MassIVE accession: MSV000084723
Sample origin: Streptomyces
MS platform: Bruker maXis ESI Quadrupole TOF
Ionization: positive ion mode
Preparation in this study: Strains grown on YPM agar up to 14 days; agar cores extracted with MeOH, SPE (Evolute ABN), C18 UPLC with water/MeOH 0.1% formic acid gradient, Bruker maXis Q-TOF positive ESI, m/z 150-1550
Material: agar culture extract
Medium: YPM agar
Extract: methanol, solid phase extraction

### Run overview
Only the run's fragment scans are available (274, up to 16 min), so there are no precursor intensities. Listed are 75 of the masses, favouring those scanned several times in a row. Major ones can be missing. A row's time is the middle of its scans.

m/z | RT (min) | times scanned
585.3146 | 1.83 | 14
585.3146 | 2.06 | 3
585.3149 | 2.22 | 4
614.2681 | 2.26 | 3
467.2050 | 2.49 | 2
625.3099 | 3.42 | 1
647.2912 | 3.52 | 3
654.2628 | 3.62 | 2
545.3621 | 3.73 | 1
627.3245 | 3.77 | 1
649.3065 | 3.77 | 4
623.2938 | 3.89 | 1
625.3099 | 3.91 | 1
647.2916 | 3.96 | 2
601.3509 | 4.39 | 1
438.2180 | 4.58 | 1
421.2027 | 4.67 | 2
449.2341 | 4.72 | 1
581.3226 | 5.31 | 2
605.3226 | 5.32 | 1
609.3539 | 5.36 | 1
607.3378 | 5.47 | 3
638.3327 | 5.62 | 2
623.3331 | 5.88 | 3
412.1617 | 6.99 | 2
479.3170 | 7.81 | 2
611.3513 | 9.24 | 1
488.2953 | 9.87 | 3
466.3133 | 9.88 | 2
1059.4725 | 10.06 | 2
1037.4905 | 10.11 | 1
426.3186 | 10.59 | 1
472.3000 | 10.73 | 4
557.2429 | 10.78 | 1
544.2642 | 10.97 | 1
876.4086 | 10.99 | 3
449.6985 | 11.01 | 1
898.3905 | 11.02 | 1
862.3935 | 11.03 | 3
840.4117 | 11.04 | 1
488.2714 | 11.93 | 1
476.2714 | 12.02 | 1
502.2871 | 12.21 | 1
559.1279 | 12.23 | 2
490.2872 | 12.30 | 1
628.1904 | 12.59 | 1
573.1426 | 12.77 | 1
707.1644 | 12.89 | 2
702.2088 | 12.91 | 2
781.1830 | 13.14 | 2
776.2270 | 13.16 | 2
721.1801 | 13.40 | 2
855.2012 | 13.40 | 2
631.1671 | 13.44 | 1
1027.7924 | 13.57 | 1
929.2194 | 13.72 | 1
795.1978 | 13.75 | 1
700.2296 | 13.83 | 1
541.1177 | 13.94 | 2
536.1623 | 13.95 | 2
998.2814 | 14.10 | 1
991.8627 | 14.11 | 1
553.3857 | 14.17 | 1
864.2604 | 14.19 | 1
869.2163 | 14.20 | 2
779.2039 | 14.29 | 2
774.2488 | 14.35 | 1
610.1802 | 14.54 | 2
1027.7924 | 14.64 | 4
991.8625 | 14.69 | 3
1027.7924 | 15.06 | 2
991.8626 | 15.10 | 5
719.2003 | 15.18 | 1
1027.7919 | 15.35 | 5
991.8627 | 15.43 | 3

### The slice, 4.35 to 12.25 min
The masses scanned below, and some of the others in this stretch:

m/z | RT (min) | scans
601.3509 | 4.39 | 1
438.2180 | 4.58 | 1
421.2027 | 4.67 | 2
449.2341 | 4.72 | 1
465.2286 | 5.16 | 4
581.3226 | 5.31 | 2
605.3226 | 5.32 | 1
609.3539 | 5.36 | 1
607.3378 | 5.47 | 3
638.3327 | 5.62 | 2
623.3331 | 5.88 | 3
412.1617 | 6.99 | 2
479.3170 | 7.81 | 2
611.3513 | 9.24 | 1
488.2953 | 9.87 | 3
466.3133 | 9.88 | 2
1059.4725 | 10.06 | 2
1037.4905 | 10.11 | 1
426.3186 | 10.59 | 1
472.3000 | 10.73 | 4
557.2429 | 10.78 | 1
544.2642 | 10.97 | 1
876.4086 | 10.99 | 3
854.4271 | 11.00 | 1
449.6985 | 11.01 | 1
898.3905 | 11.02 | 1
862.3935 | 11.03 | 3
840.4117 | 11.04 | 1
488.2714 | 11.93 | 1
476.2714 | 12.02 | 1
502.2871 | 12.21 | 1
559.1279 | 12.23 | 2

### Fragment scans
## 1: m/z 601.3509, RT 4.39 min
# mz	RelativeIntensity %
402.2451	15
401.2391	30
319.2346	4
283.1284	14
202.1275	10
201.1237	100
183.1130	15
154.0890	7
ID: Tentative: deferrioxamine E (C27H48N6O9, [M+H]+), O=C1CCC(=O)N(O)CCCCCNC(=O)CCC(=O)N(O)CCCCCNC(=O)CCC(=O)N(O)CCCCCN1, or a close isomer. Class: Macrolactams.
Peak formulas, by exact mass:
183.1130: C9H15N2O2+
201.1237: C9H17N2O3+
319.2346: C14H31N4O4+

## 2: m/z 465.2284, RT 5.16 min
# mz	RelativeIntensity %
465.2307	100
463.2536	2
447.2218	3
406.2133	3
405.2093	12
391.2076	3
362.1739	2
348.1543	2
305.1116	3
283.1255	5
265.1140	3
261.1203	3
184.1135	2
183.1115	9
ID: Likely formula C20H34N4O7 ([M+Na]+, ion C20H34N4NaO7+).
Possible structures for C20H34N4O7 [M+Na]+ (probability):
CC(=O)N(O)CCCCCNC(=O)CCC(=O)N(O)CCCCCN1C(=O)CCC1=O (in silico) 0.22
not listed 0.78
Peak formulas, by exact mass:
405.2093: C18H30N4NaO5+ (C2H4O2 lost)
447.2218: C20H32N4NaO6+ (H2O lost)
465.2307: C20H34N4NaO7+ (precursor)

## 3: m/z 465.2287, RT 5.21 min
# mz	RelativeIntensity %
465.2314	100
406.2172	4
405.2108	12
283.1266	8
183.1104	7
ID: Likely formula C20H34N4O7 ([M+Na]+, ion C20H34N4NaO7+).
Possible structures for C20H34N4O7 [M+Na]+ (probability):
CC(=O)N(O)CCCCCNC(=O)CCC(=O)N(O)CCCCCN1C(=O)CCC1=O (in silico) 0.22
not listed 0.78
Peak formulas, by exact mass:
405.2108: C18H30N4NaO5+ (C2H4O2 lost)
465.2314: C20H34N4NaO7+ (precursor)

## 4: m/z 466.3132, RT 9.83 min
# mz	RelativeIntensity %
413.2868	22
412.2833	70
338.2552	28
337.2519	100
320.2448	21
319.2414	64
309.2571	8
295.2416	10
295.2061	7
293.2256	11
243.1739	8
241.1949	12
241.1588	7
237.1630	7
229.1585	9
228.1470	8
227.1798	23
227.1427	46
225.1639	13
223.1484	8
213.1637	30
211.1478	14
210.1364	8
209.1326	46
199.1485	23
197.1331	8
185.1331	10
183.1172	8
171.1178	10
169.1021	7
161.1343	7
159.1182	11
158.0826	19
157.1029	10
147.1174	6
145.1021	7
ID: glycocholic acid, C26H43NO6, [M+H]+, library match (level 2). SMILES CC(CCC(=O)NCC(=O)O)C1CCC2C3C(O)CC4CC(O)CCC4(C)C3CC(O)C12C. Compound class: Steroids and steroid derivatives.
Peak formulas, by exact mass:
145.1021: C11H13+
147.1174: C11H15+
157.1029: C12H13+
158.0826: C7H12NO3+ from *C(C)CCC(=O)NCC(=O)O
159.1182: C12H15+
161.1343: C12H17+
169.1021: C13H13+
171.1178: C13H15+
183.1172: C14H15+
185.1331: C14H17+
197.1331: C15H17+
199.1485: C15H19+
209.1326: C16H17+
211.1478: C16H19+
213.1637: C16H21+
223.1484: C17H19+
225.1639: C17H21+
227.1427: C16H19O+
227.1798: C17H23+
229.1585: C16H21O+
237.1630: C18H21+
241.1588: C17H21O+
241.1949: C18H25+
243.1739: C17H23O+
319.2414: C24H31+
337.2519: C24H33O+

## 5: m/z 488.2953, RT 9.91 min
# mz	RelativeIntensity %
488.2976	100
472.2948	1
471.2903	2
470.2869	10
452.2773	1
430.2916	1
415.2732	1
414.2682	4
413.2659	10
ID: Elutes with scan 4, and the two masses fit one molecule, C26H43NO6, as [M+H]+ there and [M+Na]+ here. So this ion is probably C26H43NNaO6+.
Peak formulas, by exact mass:
413.2659: C24H38NaO4+ (C2H5NO2 lost)
470.2869: C26H41NNaO5+ (H2O lost)
488.2976: C26H43NNaO6+ (precursor)

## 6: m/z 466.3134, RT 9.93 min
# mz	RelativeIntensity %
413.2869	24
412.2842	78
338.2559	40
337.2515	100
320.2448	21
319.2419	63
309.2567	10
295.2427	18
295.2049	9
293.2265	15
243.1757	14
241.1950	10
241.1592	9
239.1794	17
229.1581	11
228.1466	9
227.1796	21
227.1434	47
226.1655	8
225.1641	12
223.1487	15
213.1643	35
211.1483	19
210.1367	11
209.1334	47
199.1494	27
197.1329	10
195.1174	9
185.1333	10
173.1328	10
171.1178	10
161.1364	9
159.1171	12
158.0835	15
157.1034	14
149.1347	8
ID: C26H43NO6, [M+H]+: glycocholic acid or an isomer (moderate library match). CC(CCC(=O)NCC(=O)O)C1CCC2C3C(O)CC4CC(O)CCC4(C)C3CC(O)C12C Could also be glycohyocholic acid (CC(CCC(=O)NCC(=O)O)C1CCC2C3C(O)C(O)C4CC(O)CCC4(C)C3CCC12C). Compound class: Lipids and lipid-like molecules / Steroids and steroid derivatives.
Peak formulas, by exact mass:
157.1034: C12H13+
158.0835: C7H12NO3+
159.1171: C12H15+
171.1178: C13H15+
173.1328: C13H17+
185.1333: C14H17+
195.1174: C15H15+
197.1329: C15H17+
199.1494: C15H19+
209.1334: C16H17+
211.1483: C16H19+
213.1643: C16H21+
223.1487: C17H19+
225.1641: C17H21+
227.1434: C16H19O+
227.1796: C17H23+
229.1581: C16H21O+
239.1794: C18H23+
241.1592: C17H21O+
241.1950: C18H25+
243.1757: C17H23O+
319.2419: C24H31+
337.2515: C24H33O+
412.2842: C26H38NO3+ (3 H2O lost)

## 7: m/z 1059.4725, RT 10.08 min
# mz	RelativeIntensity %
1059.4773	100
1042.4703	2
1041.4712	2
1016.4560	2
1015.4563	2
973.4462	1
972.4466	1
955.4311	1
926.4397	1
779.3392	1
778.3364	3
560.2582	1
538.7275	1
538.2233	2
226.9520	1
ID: Tentatively CCCC=Cc1ccccc1C=CC(=O)NC1C(=O)N(C)C(=Cc2ccc(O)cc2)C(=O)NC(CC(C)C)C(=O)NC(Cc2ccccc2)C(=O)NC(C(C)O)C(=O)NC(CC(N)=O)C(=O)NC(CO)C(=O)OC1C or a related isomer (C54H68N8O13, [M+Na]+).
Peak formulas, by exact mass:
1041.4712: C54H66N8NaO12+ (H2O lost)
1059.4773: C54H68N8NaO13+ (precursor)

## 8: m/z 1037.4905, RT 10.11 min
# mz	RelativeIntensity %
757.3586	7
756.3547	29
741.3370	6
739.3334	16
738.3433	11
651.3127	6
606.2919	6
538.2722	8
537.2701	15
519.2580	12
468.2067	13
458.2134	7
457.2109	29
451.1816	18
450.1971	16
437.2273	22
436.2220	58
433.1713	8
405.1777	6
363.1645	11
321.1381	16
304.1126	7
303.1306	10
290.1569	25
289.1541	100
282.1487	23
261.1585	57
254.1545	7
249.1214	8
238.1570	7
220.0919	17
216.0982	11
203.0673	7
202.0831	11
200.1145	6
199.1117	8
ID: Elutes with scan 7, and the two masses fit one molecule, C54H68N8O13, as [M+Na]+ there and [M+H]+ here. [M+H]+ of C54H68N8O13; probably CCCC=Cc1ccccc1C=CC(=O)NC1C(=O)N(C)C(=Cc2ccc(O)cc2)C(=O)NC(CC(C)C)C(=O)NC(Cc2ccccc2)C(=O)NC(C(C)O)C(=O)NC(CC(N)=O)C(=O)NC(CO)C(=O)OC1C or a near isomer. Likely class: Peptidomimetics.
Peak formulas, by exact mass:
199.1117: C14H15O+
200.1145: C7H14N5O2+
254.1545: C17H20NO+

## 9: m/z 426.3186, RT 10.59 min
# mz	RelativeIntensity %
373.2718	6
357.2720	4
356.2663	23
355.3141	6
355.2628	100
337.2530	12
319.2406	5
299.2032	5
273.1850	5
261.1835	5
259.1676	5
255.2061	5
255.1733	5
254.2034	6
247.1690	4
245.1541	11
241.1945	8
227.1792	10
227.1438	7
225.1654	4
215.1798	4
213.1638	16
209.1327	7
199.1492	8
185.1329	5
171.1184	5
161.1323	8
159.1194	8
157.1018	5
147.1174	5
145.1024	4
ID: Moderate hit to cholic acid, CC(CCC(=O)O)C1CCC2C3C(O)CC4CC(O)CCC4(C)C3CC(O)C12C; C24H40O5 as [M+NH4]+. The formula is firmer than the structure. Compound class: Lipids and lipid-like molecules > Steroids and steroid derivatives.
Peak formulas, by exact mass:
199.1492: C15H19+
227.1438: C16H19O+
227.1792: C17H23+
337.2530: C24H33O+
355.2628: C24H35O2+
373.2718: C24H37O3+ (2 H2O + NH3 lost)

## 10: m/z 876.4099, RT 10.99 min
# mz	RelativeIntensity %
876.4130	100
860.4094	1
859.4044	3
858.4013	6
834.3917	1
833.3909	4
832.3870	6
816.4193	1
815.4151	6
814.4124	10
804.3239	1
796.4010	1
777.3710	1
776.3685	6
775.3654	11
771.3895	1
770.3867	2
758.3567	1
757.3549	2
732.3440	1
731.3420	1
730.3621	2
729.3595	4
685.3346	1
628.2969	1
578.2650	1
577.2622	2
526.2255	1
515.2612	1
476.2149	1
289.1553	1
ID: Precursor loses H2O to 858.4013, C6H10O4 to 730.3621.

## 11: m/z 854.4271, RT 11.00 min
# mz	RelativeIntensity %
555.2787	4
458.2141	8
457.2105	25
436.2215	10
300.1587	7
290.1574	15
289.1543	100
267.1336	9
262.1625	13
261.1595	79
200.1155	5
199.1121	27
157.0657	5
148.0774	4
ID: Best ion formula, uncertain: C47H60N5O10+.
Possible structures for C47H59N5O10 [M+H]+ (probability):
CCCC=Cc1ccccc1C=CC(=O)NC(C(=O)N(C)C(=Cc1ccc(O)cc1)C(=O)NC(CC(C)C)C(=O)NC(Cc1ccccc1)C(=O)NC(C(=O)O)C(C)O)C(C)O 0.40
not listed 0.60
Peak formulas, by exact mass:
148.0774: C9H10NO+
157.0657: C11H9O+
199.1121: C14H15O+

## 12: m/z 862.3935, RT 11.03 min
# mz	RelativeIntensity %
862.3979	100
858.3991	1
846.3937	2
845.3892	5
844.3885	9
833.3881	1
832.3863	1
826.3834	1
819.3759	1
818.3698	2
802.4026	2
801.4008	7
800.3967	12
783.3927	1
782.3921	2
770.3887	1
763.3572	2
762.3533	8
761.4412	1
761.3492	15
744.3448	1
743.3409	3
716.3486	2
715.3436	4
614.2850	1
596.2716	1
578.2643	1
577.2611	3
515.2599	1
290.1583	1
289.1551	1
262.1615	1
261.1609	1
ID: Likely formula C46H57N5O10 ([M+Na]+, ion C46H57N5NaO10+). This ion alone may not settle the call.
Peak formulas, by exact mass:
832.3863: C45H55N5NaO9+ (CH2O lost)
844.3885: C46H55N5NaO9+ (H2O lost)
862.3979: C46H57N5NaO10+ (precursor)

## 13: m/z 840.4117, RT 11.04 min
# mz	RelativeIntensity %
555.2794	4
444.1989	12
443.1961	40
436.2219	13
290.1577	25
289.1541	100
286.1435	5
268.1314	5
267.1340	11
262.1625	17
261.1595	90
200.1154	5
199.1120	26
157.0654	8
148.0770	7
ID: Comes out with scan 12, and together they fit one molecule, C46H57N5O10, as [M+Na]+ there and [M+H]+ here. Tentatively CCCC=Cc1ccccc1C=CC(=O)NC(CO)C(=O)N(C)C(=Cc1ccc(O)cc1)C(=O)NC(CC(C)C)C(=O)NC(Cc1ccccc1)C(=O)NC(C(=O)O)C(C)O or a related isomer (C46H57N5O10, [M+H]+).
Possible structures for C46H57N5O10 [M+H]+ (probability):
CCCC=Cc1ccccc1C=CC(=O)NC(CO)C(=O)N(C)C(=Cc1ccc(O)cc1)C(=O)NC(CC(C)C)C(=O)NC(Cc1ccccc1)C(=O)NC(C(=O)O)C(C)O 0.40
not listed 0.60
Peak formulas, by exact mass:
148.0770: C9H10NO+
157.0654: C11H9O+
199.1120: C14H15O+
267.1340: C13H19N2O4+

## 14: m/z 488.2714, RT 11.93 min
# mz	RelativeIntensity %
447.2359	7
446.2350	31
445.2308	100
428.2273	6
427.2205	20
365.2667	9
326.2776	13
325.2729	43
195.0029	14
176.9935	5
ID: Likely formula C22H44NO7P ([M+Na]+, ion C22H44NNaO7P+).
Peak formulas, by exact mass:
195.0029: C3H9NaO6P+
365.2667: C20H38NaO4+ (C2H6NO3P lost)
427.2205: C20H37NaO6P+ (C2H7NO lost)
445.2308: C20H39NaO7P+ (C2H5N lost)

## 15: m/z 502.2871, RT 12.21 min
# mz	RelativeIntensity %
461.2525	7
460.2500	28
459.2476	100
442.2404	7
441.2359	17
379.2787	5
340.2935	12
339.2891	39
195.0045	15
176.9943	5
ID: Lipid LPE 18:1 (C23H46NO7P, [M+Na]+), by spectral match.
Peak formulas, by exact mass:
441.2359: C21H39NaO6P+ (C2H7NO lost)
459.2476: C21H41NaO7P+ (C2H5N lost)

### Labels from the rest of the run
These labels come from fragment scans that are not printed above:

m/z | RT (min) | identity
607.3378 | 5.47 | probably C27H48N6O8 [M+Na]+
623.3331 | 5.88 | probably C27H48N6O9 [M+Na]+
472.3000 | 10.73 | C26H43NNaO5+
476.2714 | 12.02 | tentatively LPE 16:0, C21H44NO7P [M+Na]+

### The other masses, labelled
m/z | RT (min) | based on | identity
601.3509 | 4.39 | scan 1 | tentatively deferrioxamine E or an isomer, C27H48N6O9 [M+H]+
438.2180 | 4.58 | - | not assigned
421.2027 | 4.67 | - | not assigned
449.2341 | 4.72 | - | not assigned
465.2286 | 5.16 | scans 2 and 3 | probably C20H34N4O7 [M+Na]+
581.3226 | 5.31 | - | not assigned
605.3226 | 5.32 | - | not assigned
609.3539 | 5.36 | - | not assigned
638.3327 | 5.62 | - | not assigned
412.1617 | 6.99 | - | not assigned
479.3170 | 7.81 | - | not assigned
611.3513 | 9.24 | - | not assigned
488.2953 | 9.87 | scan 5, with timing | probably [M+Na]+ of the molecule that gives 466.3133 (putatively glycocholic acid)
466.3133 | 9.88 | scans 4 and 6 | putatively glycocholic acid, C26H43NO6 [M+H]+
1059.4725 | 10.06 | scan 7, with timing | probably [M+Na]+ of the molecule that gives 1037.4905 (C54H68N8O13)
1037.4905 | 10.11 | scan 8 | likely CCCC=Cc1ccccc1C=CC(=O)NC1C(=O)N(C)C(=Cc2ccc(O)cc2)C(=O)NC(CC(C)C)C(=O)NC(Cc2ccccc2)C(=O)NC(C(C)O)C(=O)NC(CC(N)=O)C(=O)NC(CO)C(=O)OC1C or an isomer, C54H68N8O13 [M+H]+
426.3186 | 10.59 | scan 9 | tentatively cholic acid or an isomer, C24H40O5 [M+NH4]+
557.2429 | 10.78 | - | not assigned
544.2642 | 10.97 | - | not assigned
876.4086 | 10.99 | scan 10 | not assigned
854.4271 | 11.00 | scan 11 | tentatively C47H60N5O10+
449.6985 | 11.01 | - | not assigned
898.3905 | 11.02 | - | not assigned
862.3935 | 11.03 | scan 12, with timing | probably [M+Na]+ of the molecule that gives 840.4117 (C46H57N5O10)
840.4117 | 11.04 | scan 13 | tentatively CCCC=Cc1ccccc1C=CC(=O)NC(CO)C(=O)N(C)C(=Cc1ccc(O)cc1)C(=O)NC(CC(C)C)C(=O)NC(Cc1ccccc1)C(=O)NC(C(=O)O)C(C)O or an isomer, C46H57N5O10 [M+H]+
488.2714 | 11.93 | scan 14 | probably C22H44NO7P [M+Na]+
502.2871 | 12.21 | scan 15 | putatively LPE 18:1, C23H46NO7P [M+Na]+
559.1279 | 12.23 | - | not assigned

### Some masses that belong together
- At 9.88 min, 2 masses probably come from one molecule, putatively glycocholic acid (C26H43NO6): 466.3133 [M+H]+ and 488.2953 [M+Na]+.
- At 10.11 min, 2 masses probably come from one molecule, likely CCCC=Cc1ccccc1C=CC(=O)NC1C(=O)N(C)C(=Cc2ccc(O)cc2)C(=O)NC(CC(C)C)C(=O)NC(Cc2ccccc2)C(=O)NC(C(C)O)C(=O)NC(CC(N)=O)C(=O)NC(CO)C(=O)OC1C or an isomer (C54H68N8O13): 1037.4905 [M+H]+ and 1059.4725 [M+Na]+.
- At 11.04 min, 2 masses probably come from one molecule, tentatively CCCC=Cc1ccccc1C=CC(=O)NC(CO)C(=O)N(C)C(=Cc1ccc(O)cc1)C(=O)NC(CC(C)C)C(=O)NC(Cc1ccccc1)C(=O)NC(C(=O)O)C(C)O or an isomer (C46H57N5O10): 840.4117 [M+H]+ and 862.3935 [M+Na]+.